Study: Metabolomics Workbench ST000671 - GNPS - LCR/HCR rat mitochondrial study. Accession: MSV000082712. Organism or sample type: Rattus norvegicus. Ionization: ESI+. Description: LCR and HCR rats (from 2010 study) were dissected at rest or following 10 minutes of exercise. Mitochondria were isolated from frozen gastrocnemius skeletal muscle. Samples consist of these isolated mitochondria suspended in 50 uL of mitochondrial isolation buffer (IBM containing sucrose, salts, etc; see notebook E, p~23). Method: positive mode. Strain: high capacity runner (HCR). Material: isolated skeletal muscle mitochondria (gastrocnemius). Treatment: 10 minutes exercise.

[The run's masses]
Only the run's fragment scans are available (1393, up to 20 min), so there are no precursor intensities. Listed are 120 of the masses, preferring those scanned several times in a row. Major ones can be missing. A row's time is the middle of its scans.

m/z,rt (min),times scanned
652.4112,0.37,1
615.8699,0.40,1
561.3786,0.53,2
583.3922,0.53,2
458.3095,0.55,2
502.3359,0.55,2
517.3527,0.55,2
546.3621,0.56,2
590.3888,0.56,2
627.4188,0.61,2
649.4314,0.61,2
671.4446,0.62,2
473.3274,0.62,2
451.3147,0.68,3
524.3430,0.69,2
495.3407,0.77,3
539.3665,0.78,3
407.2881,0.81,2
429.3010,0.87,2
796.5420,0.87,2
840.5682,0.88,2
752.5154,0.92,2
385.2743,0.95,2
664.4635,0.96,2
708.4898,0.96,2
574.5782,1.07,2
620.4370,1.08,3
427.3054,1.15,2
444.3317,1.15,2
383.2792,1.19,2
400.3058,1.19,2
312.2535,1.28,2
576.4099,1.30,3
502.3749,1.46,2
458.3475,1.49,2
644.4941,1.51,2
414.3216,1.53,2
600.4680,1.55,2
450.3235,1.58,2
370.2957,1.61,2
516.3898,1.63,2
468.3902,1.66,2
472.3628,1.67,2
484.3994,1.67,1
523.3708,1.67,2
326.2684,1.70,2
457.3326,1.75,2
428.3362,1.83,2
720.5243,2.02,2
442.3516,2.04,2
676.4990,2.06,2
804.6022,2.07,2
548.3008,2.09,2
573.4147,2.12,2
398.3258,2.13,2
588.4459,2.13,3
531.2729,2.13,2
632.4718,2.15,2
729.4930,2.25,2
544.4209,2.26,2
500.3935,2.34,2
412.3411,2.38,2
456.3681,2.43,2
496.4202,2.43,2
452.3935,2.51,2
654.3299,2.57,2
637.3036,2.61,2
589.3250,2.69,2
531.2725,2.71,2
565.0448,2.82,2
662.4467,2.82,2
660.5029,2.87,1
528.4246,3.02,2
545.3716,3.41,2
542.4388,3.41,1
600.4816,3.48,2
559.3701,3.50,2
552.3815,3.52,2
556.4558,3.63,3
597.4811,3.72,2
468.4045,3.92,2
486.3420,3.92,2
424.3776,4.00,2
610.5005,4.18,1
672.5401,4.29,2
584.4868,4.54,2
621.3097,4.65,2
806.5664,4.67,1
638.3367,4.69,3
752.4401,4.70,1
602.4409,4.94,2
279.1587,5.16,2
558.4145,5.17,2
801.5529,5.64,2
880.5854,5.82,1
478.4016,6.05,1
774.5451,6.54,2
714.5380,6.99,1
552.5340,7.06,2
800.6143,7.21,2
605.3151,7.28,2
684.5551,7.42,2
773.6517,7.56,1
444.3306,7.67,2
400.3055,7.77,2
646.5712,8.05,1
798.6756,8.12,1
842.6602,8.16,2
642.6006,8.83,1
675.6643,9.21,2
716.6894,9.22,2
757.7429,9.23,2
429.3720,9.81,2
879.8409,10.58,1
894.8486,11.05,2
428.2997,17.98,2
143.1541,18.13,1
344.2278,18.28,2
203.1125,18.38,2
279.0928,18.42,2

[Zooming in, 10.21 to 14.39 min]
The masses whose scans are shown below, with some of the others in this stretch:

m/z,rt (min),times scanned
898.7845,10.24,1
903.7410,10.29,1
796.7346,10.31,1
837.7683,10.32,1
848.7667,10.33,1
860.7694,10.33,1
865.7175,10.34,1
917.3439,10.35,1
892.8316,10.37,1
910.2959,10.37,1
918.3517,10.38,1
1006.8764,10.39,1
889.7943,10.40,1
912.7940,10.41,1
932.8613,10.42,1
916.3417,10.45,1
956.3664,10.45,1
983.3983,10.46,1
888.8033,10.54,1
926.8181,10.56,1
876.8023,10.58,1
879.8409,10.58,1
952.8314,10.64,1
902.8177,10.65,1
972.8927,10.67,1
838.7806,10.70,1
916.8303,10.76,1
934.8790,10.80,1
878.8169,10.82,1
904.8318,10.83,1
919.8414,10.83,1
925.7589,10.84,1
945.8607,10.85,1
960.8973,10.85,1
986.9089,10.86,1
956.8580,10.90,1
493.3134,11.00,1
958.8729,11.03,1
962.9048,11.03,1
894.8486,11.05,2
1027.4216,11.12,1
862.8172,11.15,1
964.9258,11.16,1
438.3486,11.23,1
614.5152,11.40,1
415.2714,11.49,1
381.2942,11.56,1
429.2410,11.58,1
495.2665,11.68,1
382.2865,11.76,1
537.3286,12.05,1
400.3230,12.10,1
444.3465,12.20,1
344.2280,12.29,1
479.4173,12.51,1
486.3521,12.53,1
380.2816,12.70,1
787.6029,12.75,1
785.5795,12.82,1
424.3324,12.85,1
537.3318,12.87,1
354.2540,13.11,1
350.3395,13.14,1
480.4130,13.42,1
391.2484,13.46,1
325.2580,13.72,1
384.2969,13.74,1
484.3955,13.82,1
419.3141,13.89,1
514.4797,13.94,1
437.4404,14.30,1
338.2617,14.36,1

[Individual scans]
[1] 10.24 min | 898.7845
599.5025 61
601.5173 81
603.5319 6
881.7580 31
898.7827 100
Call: Lipid: TG 54:5 (C57H100O6, [M+NH4]+). Only the total of carbons and double bonds is known.
Annotated peaks:
898.7827: C57H104NO6+ precursor
881.7580: C57H101O6+ (loss of NH3)
603.5319: C39H71O4+
601.5173: C39H69O4+
599.5025: C39H67O4+

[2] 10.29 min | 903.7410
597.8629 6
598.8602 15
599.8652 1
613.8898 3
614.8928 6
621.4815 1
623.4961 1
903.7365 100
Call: Appears at about the same time as scan 1, and together they fit one molecule, C57H100O6, as [M+NH4]+ there and [M+Na]+ here. The ion is then C57H100NaO6+.

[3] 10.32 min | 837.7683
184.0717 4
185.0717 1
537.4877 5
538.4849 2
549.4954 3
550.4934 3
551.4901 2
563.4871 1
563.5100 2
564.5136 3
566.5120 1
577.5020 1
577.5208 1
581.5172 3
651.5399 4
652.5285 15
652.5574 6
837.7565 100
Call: Best ion formula, uncertain: C51H101N2O6+. This ion alone may not settle the call.

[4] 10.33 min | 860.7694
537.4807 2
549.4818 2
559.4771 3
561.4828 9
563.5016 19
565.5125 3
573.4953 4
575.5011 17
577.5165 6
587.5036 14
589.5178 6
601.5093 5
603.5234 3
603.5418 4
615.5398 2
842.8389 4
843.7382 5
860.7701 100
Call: Ion formula C54H102NO6+; adduct and structure open. (p = 1.00). Likely class: Glycerolipids.
Annotated peaks:
860.7701: C54H102NO6+ precursor
615.5398: C40H71O4+
603.5234: C38H69NO4+•
601.5093: C38H67NO4+•
589.5178: C38H69O4+
587.5036: C38H67O4+
577.5165: C37H69O4+
575.5011: C37H67O4+
563.5016: C36H67O4+

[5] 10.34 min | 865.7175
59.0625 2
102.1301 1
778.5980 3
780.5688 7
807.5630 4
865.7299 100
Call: Best ion formula, uncertain: C54H98NaO6+. This ion alone may not settle the call.

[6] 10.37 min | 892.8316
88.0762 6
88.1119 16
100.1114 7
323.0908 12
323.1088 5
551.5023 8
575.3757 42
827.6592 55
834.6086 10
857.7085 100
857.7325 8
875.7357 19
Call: Ion formula C56H110NO6+; adduct and structure open. A better scan would help confirm this.

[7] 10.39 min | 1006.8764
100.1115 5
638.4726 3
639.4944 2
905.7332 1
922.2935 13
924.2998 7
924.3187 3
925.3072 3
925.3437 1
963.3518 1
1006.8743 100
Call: Best ion formula, uncertain: C65H116NO6+.

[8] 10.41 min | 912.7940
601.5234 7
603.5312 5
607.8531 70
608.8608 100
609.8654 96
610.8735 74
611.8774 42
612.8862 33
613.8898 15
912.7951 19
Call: Best ion formula, uncertain: C58H104NO6+. The selected precursor is its M+2 isotope peak.

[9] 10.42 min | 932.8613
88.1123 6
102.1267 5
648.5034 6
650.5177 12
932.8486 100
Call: Best ion formula, uncertain: C59H114NO6+.

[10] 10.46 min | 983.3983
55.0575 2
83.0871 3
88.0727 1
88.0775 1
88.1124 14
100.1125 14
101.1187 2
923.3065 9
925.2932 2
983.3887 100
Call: By mass alone: 100.1125 C6H14N+, 88.1124 C5H14N+.

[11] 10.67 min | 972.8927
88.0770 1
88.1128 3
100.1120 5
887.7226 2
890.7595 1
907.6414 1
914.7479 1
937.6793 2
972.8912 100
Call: Best ion formula, uncertain: C62H118NO6+. (p = 0.72)

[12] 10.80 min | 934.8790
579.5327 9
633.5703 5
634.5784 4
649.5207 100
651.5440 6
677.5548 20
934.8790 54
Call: Ion formula C59H116NO6+; adduct and structure open.

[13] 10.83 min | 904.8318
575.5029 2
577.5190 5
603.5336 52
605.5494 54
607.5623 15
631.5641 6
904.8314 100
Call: triacylglycerol; TG 54:2; C57H106O6; [M+NH4]+.
Annotated peaks:
904.8314: C57H110NO6+ precursor
631.5641: C41H75O4+
605.5494: C39H73O4+
603.5336: C39H71O4+
577.5190: C37H69O4+
575.5029: C37H67O4+

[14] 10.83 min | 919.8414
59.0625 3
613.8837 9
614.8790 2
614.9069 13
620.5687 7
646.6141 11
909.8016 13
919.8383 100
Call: Ion formula C57H111N2O6+; adduct and structure open. This ion alone may not settle the call.

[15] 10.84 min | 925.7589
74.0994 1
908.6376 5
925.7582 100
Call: Appears at about the same time as scan 13, and the two masses fit one molecule, C57H106O6, as [M+NH4]+ there and [M+K]+ here. So this ion is probably C57H106KO6+.

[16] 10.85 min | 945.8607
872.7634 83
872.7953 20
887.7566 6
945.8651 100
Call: Best ion formula, uncertain: C59H113N2O6+. This ion alone may not settle the call.

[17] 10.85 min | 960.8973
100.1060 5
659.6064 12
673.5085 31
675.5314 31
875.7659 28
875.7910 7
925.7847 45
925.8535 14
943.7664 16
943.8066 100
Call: Best ion formula, uncertain: C61H118NO6+.

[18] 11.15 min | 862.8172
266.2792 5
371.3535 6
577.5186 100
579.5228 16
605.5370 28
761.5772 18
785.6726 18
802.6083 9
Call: Best ion formula, uncertain: C55H108NO5+. (p = 0.61).
Annotated peaks:
605.5370: C38H71NO4+•
577.5186: C37H69O4+
371.3535: C23H47O3+

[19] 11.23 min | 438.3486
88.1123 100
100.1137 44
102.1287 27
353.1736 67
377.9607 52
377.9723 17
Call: By mass alone: 102.1287 C6H16N+, 88.1123 C5H14N+.

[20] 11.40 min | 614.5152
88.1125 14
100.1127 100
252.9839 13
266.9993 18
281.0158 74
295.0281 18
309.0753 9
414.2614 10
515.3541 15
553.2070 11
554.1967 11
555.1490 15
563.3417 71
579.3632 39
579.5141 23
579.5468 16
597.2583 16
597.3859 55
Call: By mass alone: 100.1127 C6H14N+, 88.1125 C5H14N+.

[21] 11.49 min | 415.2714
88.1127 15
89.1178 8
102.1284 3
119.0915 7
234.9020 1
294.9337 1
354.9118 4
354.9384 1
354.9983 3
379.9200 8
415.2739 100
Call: By mass alone: 102.1284 C6H16N+, 88.1127 C5H14N+.

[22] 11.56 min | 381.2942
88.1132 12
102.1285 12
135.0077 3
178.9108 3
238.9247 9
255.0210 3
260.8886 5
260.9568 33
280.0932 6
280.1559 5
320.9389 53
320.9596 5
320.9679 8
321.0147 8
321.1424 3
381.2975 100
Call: By mass alone: 102.1285 C6H16N+, 88.1132 C5H14N+.

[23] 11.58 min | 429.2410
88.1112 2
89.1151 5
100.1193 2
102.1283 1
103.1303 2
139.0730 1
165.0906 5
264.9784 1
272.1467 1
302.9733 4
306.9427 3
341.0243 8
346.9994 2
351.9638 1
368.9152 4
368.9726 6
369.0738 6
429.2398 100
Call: By mass alone: 102.1283 C6H16N+, 88.1112 C5H14N+.

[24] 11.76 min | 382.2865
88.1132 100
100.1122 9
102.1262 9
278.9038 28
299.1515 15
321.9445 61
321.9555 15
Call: By mass alone: 100.1122 C6H14N+, 88.1132 C5H14N+.

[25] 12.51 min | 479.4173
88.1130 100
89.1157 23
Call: By mass alone: 88.1130 C5H14N+. Formula candidates: C29H55N2O3+ 0.18.

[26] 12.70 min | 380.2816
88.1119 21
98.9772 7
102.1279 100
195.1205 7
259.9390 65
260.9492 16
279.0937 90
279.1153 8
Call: By mass alone: 102.1279 C6H16N+, 88.1119 C5H14N+.

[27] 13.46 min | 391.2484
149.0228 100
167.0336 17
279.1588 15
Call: Formula candidates: C23H35O5+ 0.55. Top candidate: [M+H]+ of C23H34O5. If C23H35O5+: assigned ions: 279.1588 C16H23O4+, 167.0336 C8H7O4+, 149.0228 C8H5O3+.

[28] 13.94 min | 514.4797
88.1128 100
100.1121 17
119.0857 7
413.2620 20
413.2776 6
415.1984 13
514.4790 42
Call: By mass alone: 119.0857 C9H11+, 100.1121 C6H14N+, 88.1128 C5H14N+. Formula candidates: C31H64NO4+ 0.27.

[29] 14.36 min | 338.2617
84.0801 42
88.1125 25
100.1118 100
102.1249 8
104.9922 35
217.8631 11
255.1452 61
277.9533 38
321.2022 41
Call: By mass alone: 100.1118 C6H14N+, 88.1125 C5H14N+, 84.0801 C5H10N+. Commonly read as 84.0801 (lysine or pipecolate immonium), though other structures fit.

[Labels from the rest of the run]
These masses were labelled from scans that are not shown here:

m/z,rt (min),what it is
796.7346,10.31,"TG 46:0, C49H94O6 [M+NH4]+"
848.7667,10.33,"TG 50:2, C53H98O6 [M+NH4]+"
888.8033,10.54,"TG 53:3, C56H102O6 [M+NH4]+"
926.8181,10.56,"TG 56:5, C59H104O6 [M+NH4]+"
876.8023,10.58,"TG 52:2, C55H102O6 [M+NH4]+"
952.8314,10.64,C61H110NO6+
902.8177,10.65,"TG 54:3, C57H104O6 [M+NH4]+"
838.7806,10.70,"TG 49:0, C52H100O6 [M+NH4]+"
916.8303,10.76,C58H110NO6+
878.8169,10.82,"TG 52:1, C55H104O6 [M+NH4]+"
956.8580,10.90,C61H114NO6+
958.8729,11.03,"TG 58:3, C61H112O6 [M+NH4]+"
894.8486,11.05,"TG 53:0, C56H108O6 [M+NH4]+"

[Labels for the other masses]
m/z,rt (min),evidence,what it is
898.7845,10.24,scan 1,"TG 54:5, C57H100O6 [M+NH4]+"
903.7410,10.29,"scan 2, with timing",probably [M+Na]+ of the molecule that gives 898.7845 (TG 54:5)
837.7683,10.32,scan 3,tentatively C51H101N2O6+
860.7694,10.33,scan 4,C54H102NO6+
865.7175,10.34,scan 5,tentatively C54H98NaO6+
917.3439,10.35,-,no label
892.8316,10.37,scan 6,probably C56H110NO6+
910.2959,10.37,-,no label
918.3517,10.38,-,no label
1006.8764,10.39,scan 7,tentatively C65H116NO6+
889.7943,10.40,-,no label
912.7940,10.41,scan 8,perhaps an isotope peak of C58H104NO6+
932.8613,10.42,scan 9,tentatively C59H114NO6+
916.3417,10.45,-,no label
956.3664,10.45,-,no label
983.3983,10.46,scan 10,no label
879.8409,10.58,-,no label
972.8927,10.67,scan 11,tentatively C62H118NO6+
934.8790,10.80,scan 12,probably C59H116NO6+
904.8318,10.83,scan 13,"TG 54:2, C57H106O6 [M+NH4]+"
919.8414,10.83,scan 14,probably C57H111N2O6+
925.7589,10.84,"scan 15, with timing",probably [M+K]+ of the molecule that gives 904.8318 (TG 54:2)
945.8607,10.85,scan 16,tentatively C59H113N2O6+
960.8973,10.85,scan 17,tentatively C61H118NO6+
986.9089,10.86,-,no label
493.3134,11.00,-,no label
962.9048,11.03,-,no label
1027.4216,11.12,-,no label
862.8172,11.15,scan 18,tentatively C55H108NO5+
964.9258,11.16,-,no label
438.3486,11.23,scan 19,no label
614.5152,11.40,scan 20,no label
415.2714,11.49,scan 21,no label
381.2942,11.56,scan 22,no label
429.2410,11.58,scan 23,no label
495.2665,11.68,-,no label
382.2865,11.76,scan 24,no label
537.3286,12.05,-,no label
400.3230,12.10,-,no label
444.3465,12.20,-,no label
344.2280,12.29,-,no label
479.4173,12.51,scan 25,no label
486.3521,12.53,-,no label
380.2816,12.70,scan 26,no label
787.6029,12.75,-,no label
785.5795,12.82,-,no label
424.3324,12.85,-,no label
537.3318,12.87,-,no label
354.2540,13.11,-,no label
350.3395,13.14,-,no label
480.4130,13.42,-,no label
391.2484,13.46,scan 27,no label
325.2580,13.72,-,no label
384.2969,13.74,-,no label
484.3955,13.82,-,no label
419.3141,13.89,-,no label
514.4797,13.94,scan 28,no label
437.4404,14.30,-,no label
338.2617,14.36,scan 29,no label

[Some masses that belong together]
- At 10.24 min, 2 masses probably come from one molecule, TG 54:5 (C57H100O6): 898.7845 [M+NH4]+ and 903.7410 [M+Na]+.
- At 10.83 min, 2 masses probably come from one molecule, TG 54:2 (C57H106O6): 904.8318 [M+NH4]+ and 925.7589 [M+K]+.